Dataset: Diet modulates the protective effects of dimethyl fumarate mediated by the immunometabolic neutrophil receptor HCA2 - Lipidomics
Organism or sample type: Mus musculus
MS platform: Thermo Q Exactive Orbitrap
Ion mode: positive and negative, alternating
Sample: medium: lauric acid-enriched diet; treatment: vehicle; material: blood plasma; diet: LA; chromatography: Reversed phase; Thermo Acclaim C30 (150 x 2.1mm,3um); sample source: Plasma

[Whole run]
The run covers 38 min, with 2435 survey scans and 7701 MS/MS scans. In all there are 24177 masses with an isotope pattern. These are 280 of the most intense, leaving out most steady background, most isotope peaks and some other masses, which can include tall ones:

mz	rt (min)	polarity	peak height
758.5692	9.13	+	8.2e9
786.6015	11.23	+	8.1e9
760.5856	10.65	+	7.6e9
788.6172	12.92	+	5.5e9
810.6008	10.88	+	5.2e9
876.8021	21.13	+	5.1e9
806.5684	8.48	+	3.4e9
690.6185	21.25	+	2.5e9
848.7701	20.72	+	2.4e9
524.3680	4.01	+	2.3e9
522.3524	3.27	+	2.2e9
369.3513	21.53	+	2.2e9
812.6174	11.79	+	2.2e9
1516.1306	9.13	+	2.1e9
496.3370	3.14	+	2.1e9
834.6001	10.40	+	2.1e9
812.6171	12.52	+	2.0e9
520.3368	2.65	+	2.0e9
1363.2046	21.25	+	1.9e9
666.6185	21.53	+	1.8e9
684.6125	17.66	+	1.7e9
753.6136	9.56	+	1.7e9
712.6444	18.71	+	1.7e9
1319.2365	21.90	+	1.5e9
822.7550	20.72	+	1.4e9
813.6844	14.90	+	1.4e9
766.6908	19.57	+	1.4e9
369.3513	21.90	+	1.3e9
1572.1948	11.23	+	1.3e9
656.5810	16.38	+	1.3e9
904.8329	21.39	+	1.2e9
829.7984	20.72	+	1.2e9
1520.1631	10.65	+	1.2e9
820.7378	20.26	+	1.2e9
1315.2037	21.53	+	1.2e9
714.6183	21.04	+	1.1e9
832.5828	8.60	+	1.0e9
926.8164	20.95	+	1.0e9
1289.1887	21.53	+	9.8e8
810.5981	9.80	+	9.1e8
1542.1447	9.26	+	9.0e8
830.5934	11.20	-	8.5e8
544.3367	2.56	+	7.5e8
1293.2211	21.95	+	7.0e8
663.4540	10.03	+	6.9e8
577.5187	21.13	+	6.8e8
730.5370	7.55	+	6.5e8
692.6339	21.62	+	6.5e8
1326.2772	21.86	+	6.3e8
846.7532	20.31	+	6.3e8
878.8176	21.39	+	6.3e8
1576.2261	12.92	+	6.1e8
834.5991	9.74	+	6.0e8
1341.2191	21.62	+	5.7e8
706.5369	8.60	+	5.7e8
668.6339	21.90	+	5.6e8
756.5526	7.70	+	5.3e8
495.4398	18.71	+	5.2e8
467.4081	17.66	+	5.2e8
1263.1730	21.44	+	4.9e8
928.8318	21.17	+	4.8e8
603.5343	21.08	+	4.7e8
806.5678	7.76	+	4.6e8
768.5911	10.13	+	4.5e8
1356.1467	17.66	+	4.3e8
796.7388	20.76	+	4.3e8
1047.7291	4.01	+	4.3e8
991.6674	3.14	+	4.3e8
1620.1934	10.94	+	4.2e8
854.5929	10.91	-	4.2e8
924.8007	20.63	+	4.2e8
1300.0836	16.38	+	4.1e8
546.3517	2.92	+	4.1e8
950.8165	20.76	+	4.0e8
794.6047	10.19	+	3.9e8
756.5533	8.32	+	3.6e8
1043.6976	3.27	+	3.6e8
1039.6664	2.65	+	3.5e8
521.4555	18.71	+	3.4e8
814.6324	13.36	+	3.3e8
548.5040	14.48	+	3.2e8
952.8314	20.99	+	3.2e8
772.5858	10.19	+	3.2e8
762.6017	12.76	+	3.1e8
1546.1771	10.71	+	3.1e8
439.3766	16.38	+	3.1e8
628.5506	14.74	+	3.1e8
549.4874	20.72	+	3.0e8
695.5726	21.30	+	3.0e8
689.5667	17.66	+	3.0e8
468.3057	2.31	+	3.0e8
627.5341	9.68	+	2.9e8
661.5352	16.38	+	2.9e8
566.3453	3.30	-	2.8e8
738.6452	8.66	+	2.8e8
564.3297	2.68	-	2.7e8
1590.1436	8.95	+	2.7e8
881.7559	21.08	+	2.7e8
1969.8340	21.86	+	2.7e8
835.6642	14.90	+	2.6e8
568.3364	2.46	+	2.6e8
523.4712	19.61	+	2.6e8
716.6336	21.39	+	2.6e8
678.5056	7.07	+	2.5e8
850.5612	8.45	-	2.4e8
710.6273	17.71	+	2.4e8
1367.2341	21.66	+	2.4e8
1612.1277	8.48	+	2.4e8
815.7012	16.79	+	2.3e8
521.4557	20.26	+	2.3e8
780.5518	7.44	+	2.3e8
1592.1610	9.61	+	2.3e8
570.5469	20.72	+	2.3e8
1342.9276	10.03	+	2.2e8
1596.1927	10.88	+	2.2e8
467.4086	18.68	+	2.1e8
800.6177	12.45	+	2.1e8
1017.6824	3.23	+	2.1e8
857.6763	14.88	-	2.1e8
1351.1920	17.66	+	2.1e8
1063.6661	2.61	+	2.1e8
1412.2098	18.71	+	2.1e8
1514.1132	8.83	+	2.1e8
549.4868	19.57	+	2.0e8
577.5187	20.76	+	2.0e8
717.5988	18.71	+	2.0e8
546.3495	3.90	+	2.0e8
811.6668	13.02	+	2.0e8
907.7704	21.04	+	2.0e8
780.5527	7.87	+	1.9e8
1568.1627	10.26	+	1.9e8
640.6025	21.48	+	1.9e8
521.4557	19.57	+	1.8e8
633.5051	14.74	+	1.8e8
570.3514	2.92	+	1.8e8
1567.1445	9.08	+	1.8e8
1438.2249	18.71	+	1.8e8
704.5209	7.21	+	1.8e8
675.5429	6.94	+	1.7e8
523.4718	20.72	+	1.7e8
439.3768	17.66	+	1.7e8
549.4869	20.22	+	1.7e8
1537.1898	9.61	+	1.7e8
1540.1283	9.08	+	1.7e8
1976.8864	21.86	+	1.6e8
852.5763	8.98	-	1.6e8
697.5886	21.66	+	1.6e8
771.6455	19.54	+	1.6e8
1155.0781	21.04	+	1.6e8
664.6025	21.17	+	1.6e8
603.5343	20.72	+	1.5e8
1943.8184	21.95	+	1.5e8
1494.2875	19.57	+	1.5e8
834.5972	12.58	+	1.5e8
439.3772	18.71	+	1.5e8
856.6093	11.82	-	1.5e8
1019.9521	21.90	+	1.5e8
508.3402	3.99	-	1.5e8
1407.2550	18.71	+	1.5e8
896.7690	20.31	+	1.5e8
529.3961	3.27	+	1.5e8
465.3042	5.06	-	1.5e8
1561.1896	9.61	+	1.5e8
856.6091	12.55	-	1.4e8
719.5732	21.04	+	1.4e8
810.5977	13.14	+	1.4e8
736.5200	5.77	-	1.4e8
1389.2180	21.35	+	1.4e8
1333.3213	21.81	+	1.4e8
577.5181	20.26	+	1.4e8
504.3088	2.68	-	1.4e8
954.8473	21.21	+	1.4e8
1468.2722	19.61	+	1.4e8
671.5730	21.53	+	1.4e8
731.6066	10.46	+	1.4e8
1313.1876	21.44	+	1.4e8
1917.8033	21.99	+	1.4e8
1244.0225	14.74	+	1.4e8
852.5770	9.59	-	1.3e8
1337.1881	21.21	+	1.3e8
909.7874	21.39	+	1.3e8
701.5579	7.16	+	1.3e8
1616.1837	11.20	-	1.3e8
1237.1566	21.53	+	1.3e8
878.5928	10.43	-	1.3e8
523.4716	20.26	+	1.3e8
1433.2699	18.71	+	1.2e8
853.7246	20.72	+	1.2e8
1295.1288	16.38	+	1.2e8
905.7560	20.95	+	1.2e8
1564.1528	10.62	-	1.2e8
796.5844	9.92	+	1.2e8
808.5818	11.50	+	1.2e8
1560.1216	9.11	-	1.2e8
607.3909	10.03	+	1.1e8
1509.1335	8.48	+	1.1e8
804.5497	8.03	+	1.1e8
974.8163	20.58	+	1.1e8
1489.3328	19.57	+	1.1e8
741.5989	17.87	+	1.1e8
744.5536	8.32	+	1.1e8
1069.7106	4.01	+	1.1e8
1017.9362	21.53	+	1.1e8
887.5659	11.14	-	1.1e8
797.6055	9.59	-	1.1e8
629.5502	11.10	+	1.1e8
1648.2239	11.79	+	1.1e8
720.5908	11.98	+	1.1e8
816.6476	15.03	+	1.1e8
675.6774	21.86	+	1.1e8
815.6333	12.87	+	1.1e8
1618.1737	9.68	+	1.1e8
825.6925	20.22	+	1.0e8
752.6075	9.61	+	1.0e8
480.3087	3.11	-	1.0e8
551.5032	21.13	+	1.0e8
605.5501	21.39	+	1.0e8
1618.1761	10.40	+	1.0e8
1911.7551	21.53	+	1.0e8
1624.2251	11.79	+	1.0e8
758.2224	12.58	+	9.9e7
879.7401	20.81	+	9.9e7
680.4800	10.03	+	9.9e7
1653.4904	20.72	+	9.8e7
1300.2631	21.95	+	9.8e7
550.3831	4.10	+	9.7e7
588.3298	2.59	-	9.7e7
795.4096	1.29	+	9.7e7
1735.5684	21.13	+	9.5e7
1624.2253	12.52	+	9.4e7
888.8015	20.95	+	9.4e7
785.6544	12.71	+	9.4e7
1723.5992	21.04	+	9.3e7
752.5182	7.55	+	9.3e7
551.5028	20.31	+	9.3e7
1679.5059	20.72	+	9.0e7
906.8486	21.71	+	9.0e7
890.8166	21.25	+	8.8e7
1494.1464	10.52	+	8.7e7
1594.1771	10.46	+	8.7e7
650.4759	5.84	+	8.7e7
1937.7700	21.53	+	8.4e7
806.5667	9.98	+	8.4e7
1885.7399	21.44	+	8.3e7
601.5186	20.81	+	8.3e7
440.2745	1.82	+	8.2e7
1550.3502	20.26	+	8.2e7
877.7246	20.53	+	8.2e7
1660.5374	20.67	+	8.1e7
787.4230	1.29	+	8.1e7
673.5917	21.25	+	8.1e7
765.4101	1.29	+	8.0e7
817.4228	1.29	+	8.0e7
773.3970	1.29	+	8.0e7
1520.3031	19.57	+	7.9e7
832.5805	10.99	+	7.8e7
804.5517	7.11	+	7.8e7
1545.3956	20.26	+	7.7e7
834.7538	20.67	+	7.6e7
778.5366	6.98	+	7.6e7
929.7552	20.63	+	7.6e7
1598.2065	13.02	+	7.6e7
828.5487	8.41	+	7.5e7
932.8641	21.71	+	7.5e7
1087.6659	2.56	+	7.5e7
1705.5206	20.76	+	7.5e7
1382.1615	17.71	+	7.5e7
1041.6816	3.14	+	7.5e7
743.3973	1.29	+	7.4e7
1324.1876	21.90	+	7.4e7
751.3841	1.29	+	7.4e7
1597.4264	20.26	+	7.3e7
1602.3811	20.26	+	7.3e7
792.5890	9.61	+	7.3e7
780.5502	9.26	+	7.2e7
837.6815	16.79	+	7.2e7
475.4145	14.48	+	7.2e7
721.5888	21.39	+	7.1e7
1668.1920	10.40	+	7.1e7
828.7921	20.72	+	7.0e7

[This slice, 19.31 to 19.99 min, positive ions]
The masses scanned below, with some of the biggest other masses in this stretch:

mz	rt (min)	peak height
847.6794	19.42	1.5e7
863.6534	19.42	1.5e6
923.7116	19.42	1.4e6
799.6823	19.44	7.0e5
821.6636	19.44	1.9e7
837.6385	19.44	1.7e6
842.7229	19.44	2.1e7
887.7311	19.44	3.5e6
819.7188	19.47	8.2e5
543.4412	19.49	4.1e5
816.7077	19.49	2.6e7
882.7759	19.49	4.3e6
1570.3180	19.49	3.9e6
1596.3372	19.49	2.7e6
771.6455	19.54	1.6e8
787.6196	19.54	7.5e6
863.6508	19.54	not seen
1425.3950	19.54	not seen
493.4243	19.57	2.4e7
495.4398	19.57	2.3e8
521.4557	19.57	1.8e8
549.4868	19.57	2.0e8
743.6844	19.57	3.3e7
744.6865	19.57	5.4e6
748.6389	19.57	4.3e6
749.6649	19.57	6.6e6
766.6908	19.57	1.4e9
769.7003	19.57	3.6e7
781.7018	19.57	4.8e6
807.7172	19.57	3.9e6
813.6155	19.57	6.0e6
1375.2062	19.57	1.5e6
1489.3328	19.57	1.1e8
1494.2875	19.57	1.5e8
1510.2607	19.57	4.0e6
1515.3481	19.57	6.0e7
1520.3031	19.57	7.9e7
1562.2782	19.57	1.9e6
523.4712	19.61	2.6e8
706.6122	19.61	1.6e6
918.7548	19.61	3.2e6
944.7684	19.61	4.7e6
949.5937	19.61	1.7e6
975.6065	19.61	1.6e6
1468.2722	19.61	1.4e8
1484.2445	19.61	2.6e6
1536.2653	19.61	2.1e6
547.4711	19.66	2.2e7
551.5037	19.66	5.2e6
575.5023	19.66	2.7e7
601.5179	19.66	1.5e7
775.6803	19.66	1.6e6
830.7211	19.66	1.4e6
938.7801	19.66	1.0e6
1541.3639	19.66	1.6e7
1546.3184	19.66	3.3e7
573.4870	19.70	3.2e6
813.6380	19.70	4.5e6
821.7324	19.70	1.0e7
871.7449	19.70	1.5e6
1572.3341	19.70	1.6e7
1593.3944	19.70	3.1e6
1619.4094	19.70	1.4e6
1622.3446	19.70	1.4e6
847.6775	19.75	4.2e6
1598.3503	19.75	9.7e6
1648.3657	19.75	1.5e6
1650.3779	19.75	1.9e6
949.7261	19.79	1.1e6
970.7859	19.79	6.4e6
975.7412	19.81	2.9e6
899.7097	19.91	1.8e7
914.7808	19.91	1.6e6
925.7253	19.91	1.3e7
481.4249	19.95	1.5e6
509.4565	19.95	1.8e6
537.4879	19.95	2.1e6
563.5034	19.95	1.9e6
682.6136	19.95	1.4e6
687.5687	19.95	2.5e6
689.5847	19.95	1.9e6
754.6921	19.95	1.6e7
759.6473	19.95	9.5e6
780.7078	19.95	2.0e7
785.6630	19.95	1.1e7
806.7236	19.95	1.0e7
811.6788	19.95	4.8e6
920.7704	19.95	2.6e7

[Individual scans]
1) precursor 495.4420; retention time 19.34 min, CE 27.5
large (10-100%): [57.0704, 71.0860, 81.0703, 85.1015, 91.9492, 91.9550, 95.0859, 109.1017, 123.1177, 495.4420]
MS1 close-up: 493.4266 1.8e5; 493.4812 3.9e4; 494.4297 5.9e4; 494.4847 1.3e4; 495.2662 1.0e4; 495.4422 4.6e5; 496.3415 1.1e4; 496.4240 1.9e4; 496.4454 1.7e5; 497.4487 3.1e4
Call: Ion formula probably C31H59O4+.
Fragment ions: m/z 57.0704 C4H9+ | m/z 71.0860 C5H11+ | m/z 81.0703 C6H9+ | m/z 85.1015 C6H13+ | m/z 95.0859 C7H11+ | m/z 109.1017 C8H13+ | m/z 123.1177 C9H15+ | m/z 495.4420 C31H59O4+ (precursor)

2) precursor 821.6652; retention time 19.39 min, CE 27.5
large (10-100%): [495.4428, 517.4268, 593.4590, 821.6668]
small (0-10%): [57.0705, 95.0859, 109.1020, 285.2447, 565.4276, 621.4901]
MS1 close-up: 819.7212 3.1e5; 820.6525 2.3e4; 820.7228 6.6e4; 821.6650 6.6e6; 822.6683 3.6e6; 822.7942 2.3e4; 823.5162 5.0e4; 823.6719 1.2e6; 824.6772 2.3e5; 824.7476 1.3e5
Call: Likely formula C51H90O6 ([M+Na]+, ion C51H90NaO6+). Class: Glycerolipids.
Fragment ions: m/z 57.0705 C4H9+ | m/z 95.0859 C7H11+ | m/z 109.1020 C8H13+ | m/z 285.2447 C17H33O3+ | m/z 565.4276 C35H58NaO4+ | m/z 593.4590 C37H62NaO4+ | m/z 621.4901 C39H66NaO4+ | m/z 821.6668 C51H90NaO6+ (precursor)

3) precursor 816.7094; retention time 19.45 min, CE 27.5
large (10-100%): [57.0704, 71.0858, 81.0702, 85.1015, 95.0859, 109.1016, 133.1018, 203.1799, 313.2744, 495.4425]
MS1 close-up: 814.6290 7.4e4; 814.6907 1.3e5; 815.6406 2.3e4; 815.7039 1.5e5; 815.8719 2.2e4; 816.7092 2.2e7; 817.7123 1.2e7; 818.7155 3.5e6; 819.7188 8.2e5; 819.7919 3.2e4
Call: Comes out with scan 2, and together they fit one molecule, C51H90O6, as [M+Na]+ there and [M+NH4]+ here. [M+NH4]+ of TG 48:4, C51H90O6 (rule-based lipid annotation). Only the total of carbons and double bonds is known.
Fragment ions: m/z 57.0704 C4H9+ | m/z 71.0858 C5H11+ | m/z 81.0702 C6H9+ | m/z 85.1015 C6H13+ | m/z 95.0859 C7H11+ | m/z 109.1016 C8H13+ | m/z 133.1018 C10H13+ | m/z 203.1799 C15H23+ | m/z 313.2744 C19H37O3+ | m/z 495.4425 C31H59O4+

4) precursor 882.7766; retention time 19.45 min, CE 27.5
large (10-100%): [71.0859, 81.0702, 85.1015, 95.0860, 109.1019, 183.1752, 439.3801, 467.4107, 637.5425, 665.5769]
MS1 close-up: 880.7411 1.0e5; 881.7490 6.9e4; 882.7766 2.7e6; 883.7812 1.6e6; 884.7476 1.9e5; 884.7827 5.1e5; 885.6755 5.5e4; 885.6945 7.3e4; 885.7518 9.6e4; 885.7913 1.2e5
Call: Likely formula C53H100O8 ([M+NH4]+, ion C53H104NO8+). Class: Glycerolipids.
Candidates for C53H100O8 [M+NH4]+, with the chance of each: 27% CCCCCCCCCCCC(=O)OCC(COC(=O)CCCCCCCCCCC)(COC(=O)CCCCCCCCCCC)COC(=O)CCCCCCCCCCC | 6% CCCCCCCCCC(C)C(=O)OCC(COC(=O)C(C)CCCCCCCCC)(COC(=O)C(C)CCCCCCCCC)COC(=O)C(C)CCCCCCCCC | 67% something else
Fragment ions: m/z 71.0859 C5H11+ | m/z 81.0702 C6H9+ | m/z 85.1015 C6H13+ | m/z 95.0860 C7H11+ | m/z 109.1019 C8H13+ | m/z 183.1752 C12H23O+ | m/z 439.3801 C27H51O4+ | m/z 467.4107 C29H55O4+ | m/z 637.5425 C39H73O6+ | m/z 665.5769 C41H77O6+

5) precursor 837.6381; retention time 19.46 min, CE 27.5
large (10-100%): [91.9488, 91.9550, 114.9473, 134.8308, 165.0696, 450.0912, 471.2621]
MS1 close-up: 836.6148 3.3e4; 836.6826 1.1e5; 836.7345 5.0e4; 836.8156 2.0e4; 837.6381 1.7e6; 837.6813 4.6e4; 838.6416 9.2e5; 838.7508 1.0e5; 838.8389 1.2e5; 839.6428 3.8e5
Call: Elutes with scan 3, and together they fit one molecule, C51H90O6, as [M+NH4]+ there and [M+K]+ here. That would make the ion C51H90KO6+.

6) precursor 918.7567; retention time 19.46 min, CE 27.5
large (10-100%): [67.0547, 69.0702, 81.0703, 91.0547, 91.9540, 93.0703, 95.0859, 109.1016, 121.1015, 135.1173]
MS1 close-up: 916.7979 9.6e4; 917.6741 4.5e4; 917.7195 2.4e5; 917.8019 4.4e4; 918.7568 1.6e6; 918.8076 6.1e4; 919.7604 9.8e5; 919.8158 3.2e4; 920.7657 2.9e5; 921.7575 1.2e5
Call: Ion formula probably C59H100NO6+.
Fragment ions: m/z 67.0547 C5H7+ | m/z 69.0702 C5H9+ | m/z 81.0703 C6H9+ | m/z 91.0547 C7H7+ | m/z 93.0703 C7H9+ | m/z 95.0859 C7H11+ | m/z 109.1016 C8H13+ | m/z 121.1015 C9H13+ | m/z 135.1173 C10H15+

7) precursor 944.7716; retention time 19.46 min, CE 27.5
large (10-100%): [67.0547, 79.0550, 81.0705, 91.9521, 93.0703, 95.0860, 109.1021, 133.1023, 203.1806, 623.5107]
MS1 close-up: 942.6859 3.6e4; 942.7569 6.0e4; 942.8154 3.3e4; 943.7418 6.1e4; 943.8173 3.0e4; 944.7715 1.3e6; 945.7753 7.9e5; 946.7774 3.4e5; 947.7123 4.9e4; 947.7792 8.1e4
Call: Ion formula C61H102NO6+; adduct and structure open. Class: Glycerolipids.
Fragment ions: m/z 67.0547 C5H7+ | m/z 79.0550 C6H7+ | m/z 81.0705 C6H9+ | m/z 93.0703 C7H9+ | m/z 95.0860 C7H11+ | m/z 109.1021 C8H13+ | m/z 133.1023 C10H13+ | m/z 203.1806 C15H23+ | m/z 623.5107 C41H67O4+

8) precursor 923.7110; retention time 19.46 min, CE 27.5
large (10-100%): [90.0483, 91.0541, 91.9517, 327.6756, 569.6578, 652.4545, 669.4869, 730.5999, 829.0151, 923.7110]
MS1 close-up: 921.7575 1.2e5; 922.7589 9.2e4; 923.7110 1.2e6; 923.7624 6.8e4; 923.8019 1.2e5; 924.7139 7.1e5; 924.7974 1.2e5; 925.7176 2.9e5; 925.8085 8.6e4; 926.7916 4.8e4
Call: Ion formula probably C59H96NaO6+. A better scan would help confirm this.

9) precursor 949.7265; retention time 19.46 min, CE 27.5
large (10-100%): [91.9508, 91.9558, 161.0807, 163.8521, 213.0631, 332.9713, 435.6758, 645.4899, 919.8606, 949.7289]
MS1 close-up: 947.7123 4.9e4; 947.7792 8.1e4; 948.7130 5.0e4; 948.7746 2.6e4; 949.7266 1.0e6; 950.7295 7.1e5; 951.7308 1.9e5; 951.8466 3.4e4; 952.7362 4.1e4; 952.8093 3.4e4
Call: Ion formula probably C61H98NaO6+. A better scan would help confirm this. Much of the strong signal is not assigned to this ion.

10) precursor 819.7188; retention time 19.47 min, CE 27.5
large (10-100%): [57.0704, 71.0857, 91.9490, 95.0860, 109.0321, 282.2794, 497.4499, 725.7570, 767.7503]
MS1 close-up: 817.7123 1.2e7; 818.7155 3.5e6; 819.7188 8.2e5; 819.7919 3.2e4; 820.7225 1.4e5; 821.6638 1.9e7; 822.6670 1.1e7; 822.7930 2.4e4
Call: Ion formula probably C50H95N2O6+. This ion alone may not settle the call.
Fragment ions: m/z 57.0704 C4H9+ | m/z 71.0857 C5H11+ | m/z 95.0860 C7H11+ | m/z 282.2794 C18H36NO+

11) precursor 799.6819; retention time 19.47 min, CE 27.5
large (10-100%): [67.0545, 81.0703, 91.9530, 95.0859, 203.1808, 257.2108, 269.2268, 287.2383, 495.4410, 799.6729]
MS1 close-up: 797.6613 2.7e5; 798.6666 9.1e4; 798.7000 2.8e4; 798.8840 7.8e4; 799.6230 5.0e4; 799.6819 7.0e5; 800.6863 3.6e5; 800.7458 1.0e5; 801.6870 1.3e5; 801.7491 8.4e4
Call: Comes out with scan 3, and together they fit one molecule, C51H90O6, as [M+NH4]+ there and [M+H]+ here. So this ion is probably C51H91O6+.
Fragment ions: m/z 67.0545 C5H7+ | m/z 81.0703 C6H9+ | m/z 95.0859 C7H11+ | m/z 203.1808 C15H23+ | m/z 257.2108 C15H29O3+ | m/z 269.2268 C20H29+ | m/z 287.2383 C20H31O+ | m/z 495.4410 C31H59O4+

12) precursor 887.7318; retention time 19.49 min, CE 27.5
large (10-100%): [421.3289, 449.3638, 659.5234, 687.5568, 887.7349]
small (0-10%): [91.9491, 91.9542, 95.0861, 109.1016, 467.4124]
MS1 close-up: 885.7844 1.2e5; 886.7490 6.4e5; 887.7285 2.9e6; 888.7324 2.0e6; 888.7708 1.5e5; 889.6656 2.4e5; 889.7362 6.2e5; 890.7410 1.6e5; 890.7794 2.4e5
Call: Appears at about the same time as scan 4, and together they fit one molecule, C53H100O8, as [M+NH4]+ there and [M+Na]+ here. The ion is then C53H100NaO8+.
Fragment ions: m/z 95.0861 C7H11+ | m/z 109.1016 C8H13+ | m/z 659.5234 C39H72NaO6+ | m/z 687.5568 C41H76NaO6+ | m/z 887.7349 C53H100NaO8+ (precursor)

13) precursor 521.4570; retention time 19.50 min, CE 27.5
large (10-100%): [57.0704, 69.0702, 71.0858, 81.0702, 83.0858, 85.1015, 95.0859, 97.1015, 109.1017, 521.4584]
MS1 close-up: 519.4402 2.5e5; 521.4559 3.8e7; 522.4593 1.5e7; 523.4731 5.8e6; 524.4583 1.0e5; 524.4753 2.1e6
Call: Likely formula C33H62O5 ([M+H-H2O]+, ion C33H61O4+). Class: Glycerolipids.
Fragment ions: m/z 57.0704 C4H9+ | m/z 69.0702 C5H9+ | m/z 71.0858 C5H11+ | m/z 81.0702 C6H9+ | m/z 83.0858 C6H11+ | m/z 85.1015 C6H13+ | m/z 95.0859 C7H11+ | m/z 97.1015 C7H13+ | m/z 109.1017 C8H13+ | m/z 521.4584 C33H61O4+ (precursor)

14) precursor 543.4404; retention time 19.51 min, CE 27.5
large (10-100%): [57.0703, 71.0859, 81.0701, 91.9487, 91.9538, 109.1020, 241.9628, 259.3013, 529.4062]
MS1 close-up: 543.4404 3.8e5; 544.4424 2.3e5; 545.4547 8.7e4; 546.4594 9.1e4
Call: Ion formula C33H60NaO4+; adduct and structure open. This ion alone may not settle the call. Much of the strong signal is not assigned to this ion.

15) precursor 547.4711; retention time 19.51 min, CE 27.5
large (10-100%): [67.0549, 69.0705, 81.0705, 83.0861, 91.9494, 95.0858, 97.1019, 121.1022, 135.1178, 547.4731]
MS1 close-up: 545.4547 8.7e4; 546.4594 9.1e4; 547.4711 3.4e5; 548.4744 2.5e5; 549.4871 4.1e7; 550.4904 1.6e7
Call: Likely formula C35H64O5 ([M+H-H2O]+, ion C35H63O4+). Class: Glycerolipids.
Fragment ions: m/z 67.0549 C5H7+ | m/z 69.0705 C5H9+ | m/z 81.0705 C6H9+ | m/z 83.0861 C6H11+ | m/z 95.0858 C7H11+ | m/z 97.1019 C7H13+ | m/z 121.1022 C9H13+ | m/z 135.1178 C10H15+ | m/z 547.4731 C35H63O4+ (precursor)

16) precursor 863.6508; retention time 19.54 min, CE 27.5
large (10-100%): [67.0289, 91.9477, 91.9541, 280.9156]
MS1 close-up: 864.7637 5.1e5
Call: Ion formula probably C53H92KO6+. This ion alone may not settle the call. Much of the strong signal is not assigned to this ion.

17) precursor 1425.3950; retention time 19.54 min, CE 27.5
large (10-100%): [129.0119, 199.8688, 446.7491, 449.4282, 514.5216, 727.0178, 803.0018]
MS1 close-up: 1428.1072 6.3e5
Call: Reads as siloxane background ion. A better scan would help confirm this.

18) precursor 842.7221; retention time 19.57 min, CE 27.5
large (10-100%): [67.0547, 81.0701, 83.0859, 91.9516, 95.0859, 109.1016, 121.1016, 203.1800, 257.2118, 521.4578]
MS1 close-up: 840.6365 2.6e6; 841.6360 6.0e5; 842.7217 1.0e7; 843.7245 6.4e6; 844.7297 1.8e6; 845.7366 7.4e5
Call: [M+NH4]+ of TG 50:5, C53H92O6 (rule-based lipid annotation). Sum composition; the individual chains are not resolved.
Fragment ions: m/z 67.0547 C5H7+ | m/z 81.0701 C6H9+ | m/z 83.0859 C6H11+ | m/z 95.0859 C7H11+ | m/z 109.1016 C8H13+ | m/z 121.1016 C9H13+ | m/z 203.1800 C15H23+ | m/z 257.2118 C15H29O3+ | m/z 521.4578 C33H61O4+

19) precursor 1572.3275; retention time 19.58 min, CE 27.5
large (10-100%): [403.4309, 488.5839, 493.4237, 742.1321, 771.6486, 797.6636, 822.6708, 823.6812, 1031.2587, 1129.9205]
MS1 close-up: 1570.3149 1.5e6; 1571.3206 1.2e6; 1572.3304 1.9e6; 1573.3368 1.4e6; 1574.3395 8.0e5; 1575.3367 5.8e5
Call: Ion formula C98H180NaO12+; adduct and structure open. This ion alone may not settle the call. Much of the strong signal is not assigned to this ion.

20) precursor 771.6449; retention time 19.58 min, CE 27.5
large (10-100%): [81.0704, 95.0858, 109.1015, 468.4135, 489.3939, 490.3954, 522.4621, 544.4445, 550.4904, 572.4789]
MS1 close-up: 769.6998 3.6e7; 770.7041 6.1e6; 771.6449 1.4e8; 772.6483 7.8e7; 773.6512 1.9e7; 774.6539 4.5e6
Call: Ion formula C47H88NaO6+; adduct and structure open. Class: Glycerolipids.
Fragment ions: m/z 81.0704 C6H9+ | m/z 95.0858 C7H11+ | m/z 109.1015 C8H13+

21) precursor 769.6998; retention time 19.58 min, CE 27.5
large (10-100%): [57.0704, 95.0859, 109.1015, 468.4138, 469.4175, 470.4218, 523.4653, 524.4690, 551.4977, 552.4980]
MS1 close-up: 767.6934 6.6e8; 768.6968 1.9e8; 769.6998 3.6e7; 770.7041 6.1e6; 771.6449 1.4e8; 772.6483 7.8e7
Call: Small ions: 109.1015 C8H13+, 95.0859 C7H11+, 57.0704 C4H9+.

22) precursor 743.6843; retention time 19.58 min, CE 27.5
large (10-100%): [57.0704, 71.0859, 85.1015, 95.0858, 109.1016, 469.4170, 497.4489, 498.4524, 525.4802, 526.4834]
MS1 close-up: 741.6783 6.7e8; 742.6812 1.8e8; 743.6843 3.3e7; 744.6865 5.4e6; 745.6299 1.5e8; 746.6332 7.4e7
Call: Small ions: 109.1016 C8H13+, 95.0858 C7H11+, 85.1015 C6H13+, 71.0859 C5H11+, 57.0704 C4H9+.

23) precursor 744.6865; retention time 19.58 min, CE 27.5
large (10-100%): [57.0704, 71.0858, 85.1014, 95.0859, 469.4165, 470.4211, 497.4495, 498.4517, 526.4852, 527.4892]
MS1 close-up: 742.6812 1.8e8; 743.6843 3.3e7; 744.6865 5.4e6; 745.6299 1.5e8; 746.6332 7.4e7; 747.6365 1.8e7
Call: Small ions: 95.0859 C7H11+, 85.1014 C6H13+, 71.0858 C5H11+, 57.0704 C4H9+. Ranked ion formulas (unconfirmed): C48H90NO4+, score 0.42.

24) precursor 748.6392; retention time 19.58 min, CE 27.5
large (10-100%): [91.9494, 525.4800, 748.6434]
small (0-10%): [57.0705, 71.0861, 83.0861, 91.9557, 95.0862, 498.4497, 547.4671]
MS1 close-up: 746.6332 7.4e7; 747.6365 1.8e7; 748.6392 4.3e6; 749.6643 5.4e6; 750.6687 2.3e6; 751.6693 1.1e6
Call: Small ions: 95.0862 C7H11+, 83.0861 C6H11+, 71.0861 C5H11+, 57.0705 C4H9+.

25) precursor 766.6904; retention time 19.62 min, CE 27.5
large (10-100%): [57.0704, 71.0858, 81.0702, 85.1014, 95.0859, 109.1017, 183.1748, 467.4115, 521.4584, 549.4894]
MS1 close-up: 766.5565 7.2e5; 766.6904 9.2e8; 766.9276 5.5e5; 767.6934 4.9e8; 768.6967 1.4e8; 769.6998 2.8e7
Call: Comes out with scan 20, and the two masses fit one molecule, C47H88O6, as [M+Na]+ there and [M+NH4]+ here. Level 3: TG 44:1 | C47H88O6 | [M+NH4]+. Only the total of carbons and double bonds is known.
Fragment ions: m/z 57.0704 C4H9+ | m/z 71.0858 C5H11+ | m/z 81.0702 C6H9+ | m/z 85.1014 C6H13+ | m/z 95.0859 C7H11+ | m/z 109.1017 C8H13+ | m/z 183.1748 C12H23O+ | m/z 467.4115 C29H55O4+ | m/z 521.4584 C33H61O4+ | m/z 549.4894 C35H65O4+

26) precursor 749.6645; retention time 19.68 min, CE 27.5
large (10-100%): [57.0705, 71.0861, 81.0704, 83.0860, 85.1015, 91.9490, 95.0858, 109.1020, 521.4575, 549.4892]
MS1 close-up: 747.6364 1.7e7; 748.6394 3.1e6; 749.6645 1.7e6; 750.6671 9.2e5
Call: Appears at about the same time as scan 25, and together they fit one molecule, C47H88O6, as [M+NH4]+ there and [M+H]+ here. So this ion is probably C47H89O6+.
Fragment ions: m/z 57.0705 C4H9+ | m/z 71.0861 C5H11+ | m/z 81.0704 C6H9+ | m/z 83.0860 C6H11+ | m/z 85.1015 C6H13+ | m/z 95.0858 C7H11+ | m/z 109.1020 C8H13+ | m/z 521.4575 C33H61O4+ | m/z 549.4892 C35H65O4+

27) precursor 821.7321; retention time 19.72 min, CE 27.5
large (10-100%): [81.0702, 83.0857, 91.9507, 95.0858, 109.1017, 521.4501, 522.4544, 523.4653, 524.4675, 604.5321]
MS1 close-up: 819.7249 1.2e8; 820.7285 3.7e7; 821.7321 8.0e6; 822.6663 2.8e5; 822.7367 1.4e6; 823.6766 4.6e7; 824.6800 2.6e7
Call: Ion formula C50H97N2O6+; adduct and structure open. This ion alone may not settle the call.
Fragment ions: m/z 81.0702 C6H9+ | m/z 83.0857 C6H11+ | m/z 95.0858 C7H11+ | m/z 109.1017 C8H13+ | m/z 521.4501 C28H61N2O6+ | m/z 522.4544 C32H60NO4+ | m/z 524.4675 C32H62NO4+ | m/z 604.5321 C38H70NO4+

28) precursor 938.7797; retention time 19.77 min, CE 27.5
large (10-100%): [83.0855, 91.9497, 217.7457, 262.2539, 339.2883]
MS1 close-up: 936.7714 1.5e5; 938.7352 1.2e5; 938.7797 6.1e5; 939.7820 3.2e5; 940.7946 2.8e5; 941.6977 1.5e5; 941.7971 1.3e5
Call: Ion formula probably C59H104NO7+. This ion alone may not settle the call. Much of the strong signal is not assigned to this ion.

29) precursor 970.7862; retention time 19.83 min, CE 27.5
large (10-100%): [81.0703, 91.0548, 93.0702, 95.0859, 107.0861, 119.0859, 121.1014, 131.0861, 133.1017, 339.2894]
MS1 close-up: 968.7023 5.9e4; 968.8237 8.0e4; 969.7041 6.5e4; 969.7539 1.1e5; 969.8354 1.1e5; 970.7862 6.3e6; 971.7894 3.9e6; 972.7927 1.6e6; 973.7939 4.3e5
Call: Ion formula C63H104NO6+; adduct and structure open. Class: Glycerolipids.
Fragment ions: m/z 81.0703 C6H9+ | m/z 91.0548 C7H7+ | m/z 93.0702 C7H9+ | m/z 95.0859 C7H11+ | m/z 107.0861 C8H11+ | m/z 119.0859 C9H11+ | m/z 121.1014 C9H13+ | m/z 131.0861 C10H11+ | m/z 133.1017 C10H13+ | m/z 339.2894 C21H39O3+

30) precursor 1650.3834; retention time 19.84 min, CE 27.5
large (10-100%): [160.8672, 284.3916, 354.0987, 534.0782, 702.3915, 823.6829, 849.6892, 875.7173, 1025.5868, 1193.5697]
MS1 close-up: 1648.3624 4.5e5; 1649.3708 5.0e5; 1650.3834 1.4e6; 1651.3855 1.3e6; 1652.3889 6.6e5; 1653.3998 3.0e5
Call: Ion formula probably C106H185O12+. This ion alone may not settle the call. Much of the strong signal is not assigned to this ion.

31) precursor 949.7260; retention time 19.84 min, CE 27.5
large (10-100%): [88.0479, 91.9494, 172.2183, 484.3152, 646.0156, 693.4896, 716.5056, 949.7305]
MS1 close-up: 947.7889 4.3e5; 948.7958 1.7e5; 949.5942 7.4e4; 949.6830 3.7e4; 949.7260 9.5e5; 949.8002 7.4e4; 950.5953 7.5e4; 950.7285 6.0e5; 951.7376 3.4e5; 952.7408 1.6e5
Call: Ion formula probably C61H98NaO6+. A better scan would help confirm this.

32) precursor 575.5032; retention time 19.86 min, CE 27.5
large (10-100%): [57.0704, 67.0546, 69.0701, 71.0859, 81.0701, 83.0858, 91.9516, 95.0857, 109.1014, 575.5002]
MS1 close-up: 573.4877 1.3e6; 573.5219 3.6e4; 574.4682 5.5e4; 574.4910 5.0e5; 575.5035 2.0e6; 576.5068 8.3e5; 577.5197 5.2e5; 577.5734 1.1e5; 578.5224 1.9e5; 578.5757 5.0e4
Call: Ion formula C37H67O4+; adduct and structure open. Class: Glycerolipids.
Fragment ions: m/z 57.0704 C4H9+ | m/z 67.0546 C5H7+ | m/z 69.0701 C5H9+ | m/z 71.0859 C5H11+ | m/z 81.0701 C6H9+ | m/z 83.0858 C6H11+ | m/z 95.0857 C7H11+ | m/z 109.1014 C8H13+ | m/z 575.5002 C37H67O4+ (precursor)

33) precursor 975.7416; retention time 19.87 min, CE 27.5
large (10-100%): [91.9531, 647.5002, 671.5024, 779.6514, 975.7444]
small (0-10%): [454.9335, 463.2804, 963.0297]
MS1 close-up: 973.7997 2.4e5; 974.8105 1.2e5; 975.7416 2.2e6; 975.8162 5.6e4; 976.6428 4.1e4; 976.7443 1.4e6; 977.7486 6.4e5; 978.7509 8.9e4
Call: Ion formula probably C63H100NaO6+. A better scan would help confirm this.

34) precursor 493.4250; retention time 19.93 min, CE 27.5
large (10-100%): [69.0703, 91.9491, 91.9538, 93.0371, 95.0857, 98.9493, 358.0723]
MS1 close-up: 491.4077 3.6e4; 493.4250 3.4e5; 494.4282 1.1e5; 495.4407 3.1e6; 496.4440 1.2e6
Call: Ion formula probably C31H57O4+. Much of the strong signal is not assigned to this ion.

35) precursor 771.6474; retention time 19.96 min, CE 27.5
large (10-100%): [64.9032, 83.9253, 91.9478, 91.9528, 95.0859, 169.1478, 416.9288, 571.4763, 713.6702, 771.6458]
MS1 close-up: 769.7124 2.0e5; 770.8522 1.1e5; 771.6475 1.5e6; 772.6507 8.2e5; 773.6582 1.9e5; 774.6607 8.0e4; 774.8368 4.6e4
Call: This mass peaks at the same time as that of scan 25, and the two masses fit one molecule, C47H88O6, as [M+NH4]+ there and [M+Na]+ here. So this ion is probably C47H88NaO6+.

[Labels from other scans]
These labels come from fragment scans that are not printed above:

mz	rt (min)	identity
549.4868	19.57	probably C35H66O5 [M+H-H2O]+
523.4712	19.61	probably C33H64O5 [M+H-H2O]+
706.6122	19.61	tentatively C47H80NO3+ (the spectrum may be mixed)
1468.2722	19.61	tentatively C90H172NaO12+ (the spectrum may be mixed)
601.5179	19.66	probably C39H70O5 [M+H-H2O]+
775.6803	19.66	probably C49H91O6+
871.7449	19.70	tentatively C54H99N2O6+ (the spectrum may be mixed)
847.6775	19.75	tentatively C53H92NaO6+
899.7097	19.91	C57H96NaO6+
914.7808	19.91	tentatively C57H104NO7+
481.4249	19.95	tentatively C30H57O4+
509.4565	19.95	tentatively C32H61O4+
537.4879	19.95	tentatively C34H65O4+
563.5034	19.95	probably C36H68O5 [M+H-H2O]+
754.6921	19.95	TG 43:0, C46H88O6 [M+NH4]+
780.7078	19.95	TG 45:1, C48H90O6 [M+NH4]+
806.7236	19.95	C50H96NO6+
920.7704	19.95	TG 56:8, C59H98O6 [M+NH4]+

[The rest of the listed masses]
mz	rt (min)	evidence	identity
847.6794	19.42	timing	probably [M+Na]+ of the molecule that gives 842.7229 (TG 50:5)
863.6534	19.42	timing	probably [M+K]+ of the molecule that gives 842.7229 (TG 50:5)
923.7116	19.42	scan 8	tentatively C59H96NaO6+
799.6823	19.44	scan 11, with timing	probably [M+H]+ of the molecule that gives 816.7077 (TG 48:4)
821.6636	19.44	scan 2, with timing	probably [M+Na]+ of the molecule that gives 816.7077 (TG 48:4)
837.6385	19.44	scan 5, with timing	probably [M+K]+ of the molecule that gives 816.7077 (TG 48:4)
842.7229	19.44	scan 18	TG 50:5, C53H92O6 [M+NH4]+
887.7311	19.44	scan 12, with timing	probably [M+Na]+ of the molecule that gives 882.7759 (C53H100O8)
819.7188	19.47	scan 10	tentatively C50H95N2O6+
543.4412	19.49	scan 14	probably C33H60NaO4+ (the spectrum may be mixed)
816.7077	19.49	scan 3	TG 48:4, C51H90O6 [M+NH4]+
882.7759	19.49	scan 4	probably C53H100O8 [M+NH4]+
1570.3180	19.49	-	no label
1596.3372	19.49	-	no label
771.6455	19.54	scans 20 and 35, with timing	probably [M+Na]+ of the molecule that gives 766.6908 (TG 44:1)
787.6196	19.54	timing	probably [M+K]+ of the molecule that gives 766.6908 (TG 44:1)
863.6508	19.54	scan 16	tentatively C53H92KO6+ (the spectrum may be mixed) (not in the survey scan, so doubtful)
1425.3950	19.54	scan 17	probably a siloxane background ion (not in the survey scan, so doubtful)
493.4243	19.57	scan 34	tentatively C31H57O4+ (the spectrum may be mixed)
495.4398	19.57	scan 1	tentatively C31H59O4+
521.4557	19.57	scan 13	probably C33H62O5 [M+H-H2O]+
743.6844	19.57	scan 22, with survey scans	probably an isotope peak of 740.6757
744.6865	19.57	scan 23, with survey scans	probably an isotope peak of 740.6757
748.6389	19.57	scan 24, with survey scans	probably an isotope peak of 745.6302
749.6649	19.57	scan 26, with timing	probably [M+H]+ of the molecule that gives 766.6908 (TG 44:1)
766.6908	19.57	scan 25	TG 44:1, C47H88O6 [M+NH4]+
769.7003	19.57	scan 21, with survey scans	probably an isotope peak of 766.6908
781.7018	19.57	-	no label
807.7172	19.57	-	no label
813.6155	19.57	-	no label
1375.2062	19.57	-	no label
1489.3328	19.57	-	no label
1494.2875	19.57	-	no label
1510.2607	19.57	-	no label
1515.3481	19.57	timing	probably [2M+NH4]+ of the molecule that gives 766.6908 (TG 44:1)
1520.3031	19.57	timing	probably [2M+Na]+ of the molecule that gives 766.6908 (TG 44:1)
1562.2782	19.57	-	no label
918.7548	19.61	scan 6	tentatively C59H100NO6+
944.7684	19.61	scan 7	C61H102NO6+
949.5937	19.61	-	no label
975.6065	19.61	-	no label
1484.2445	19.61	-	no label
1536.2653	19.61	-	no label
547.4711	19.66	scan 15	probably C35H64O5 [M+H-H2O]+
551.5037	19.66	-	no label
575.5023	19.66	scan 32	C37H67O4+
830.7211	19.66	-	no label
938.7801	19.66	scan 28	tentatively C59H104NO7+ (the spectrum may be mixed)
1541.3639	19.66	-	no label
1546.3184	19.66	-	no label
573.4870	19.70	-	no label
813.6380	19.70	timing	probably [M+K]+ of the molecule that gives 775.6803 (C49H90O6)
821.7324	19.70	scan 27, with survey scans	probably an isotope peak of 818.7217, and not the ion that its scan alone suggests
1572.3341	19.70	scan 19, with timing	probably [2M+Na]+ of the molecule that gives 775.6803 (C49H90O6)
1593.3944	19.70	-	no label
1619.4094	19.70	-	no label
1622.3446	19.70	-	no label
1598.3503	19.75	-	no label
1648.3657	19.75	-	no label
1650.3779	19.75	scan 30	tentatively C106H185O12+ (the spectrum may be mixed)
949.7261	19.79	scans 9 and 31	tentatively C61H98NaO6+ (the spectrum may be mixed)
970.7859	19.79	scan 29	C63H104NO6+
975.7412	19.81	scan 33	tentatively C63H100NaO6+
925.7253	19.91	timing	probably [M+Na]+ of the molecule that gives 920.7704 (TG 56:8)
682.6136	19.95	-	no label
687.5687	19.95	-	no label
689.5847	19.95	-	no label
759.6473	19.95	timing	probably [M+Na]+ of the molecule that gives 754.6921 (TG 43:0)
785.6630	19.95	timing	probably [M+Na]+ of the molecule that gives 780.7078 (TG 45:1)
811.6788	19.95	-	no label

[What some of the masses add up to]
- At 19.44 min, 3 masses probably come from one molecule, TG 50:5 (C53H92O6): 842.7229 [M+NH4]+, 847.6794 [M+Na]+ and 863.6534 [M+K]+.
- At 19.49 min, 4 masses probably come from one molecule, TG 48:4 (C51H90O6): 816.7077 [M+NH4]+, 799.6823 [M+H]+, 821.6636 [M+Na]+ and 837.6385 [M+K]+.
- At 19.49 min, 2 masses probably come from one molecule, C53H100O8: 882.7759 [M+NH4]+ and 887.7311 [M+Na]+.
- At 19.57 min, 6 masses probably come from one molecule, TG 44:1 (C47H88O6): 766.6908 [M+NH4]+, 749.6649 [M+H]+, 771.6455 [M+Na]+, 787.6196 [M+K]+, 1520.3031 [2M+Na]+ and 1515.3481 [2M+NH4]+.
- At 19.66 min, 3 masses probably come from one molecule, C49H90O6: 775.6803 [M+H]+, 813.6380 [M+K]+ and 1572.3341 [2M+Na]+.
- At 19.95 min, 2 masses probably come from one molecule, TG 56:8 (C59H98O6): 920.7704 [M+NH4]+ and 925.7253 [M+Na]+.
- At 19.95 min, 2 masses probably come from one molecule, TG 45:1 (C48H90O6): 780.7078 [M+NH4]+ and 785.6630 [M+Na]+.
- At 19.95 min, 2 masses probably come from one molecule, TG 43:0 (C46H88O6): 754.6921 [M+NH4]+ and 759.6473 [M+Na]+.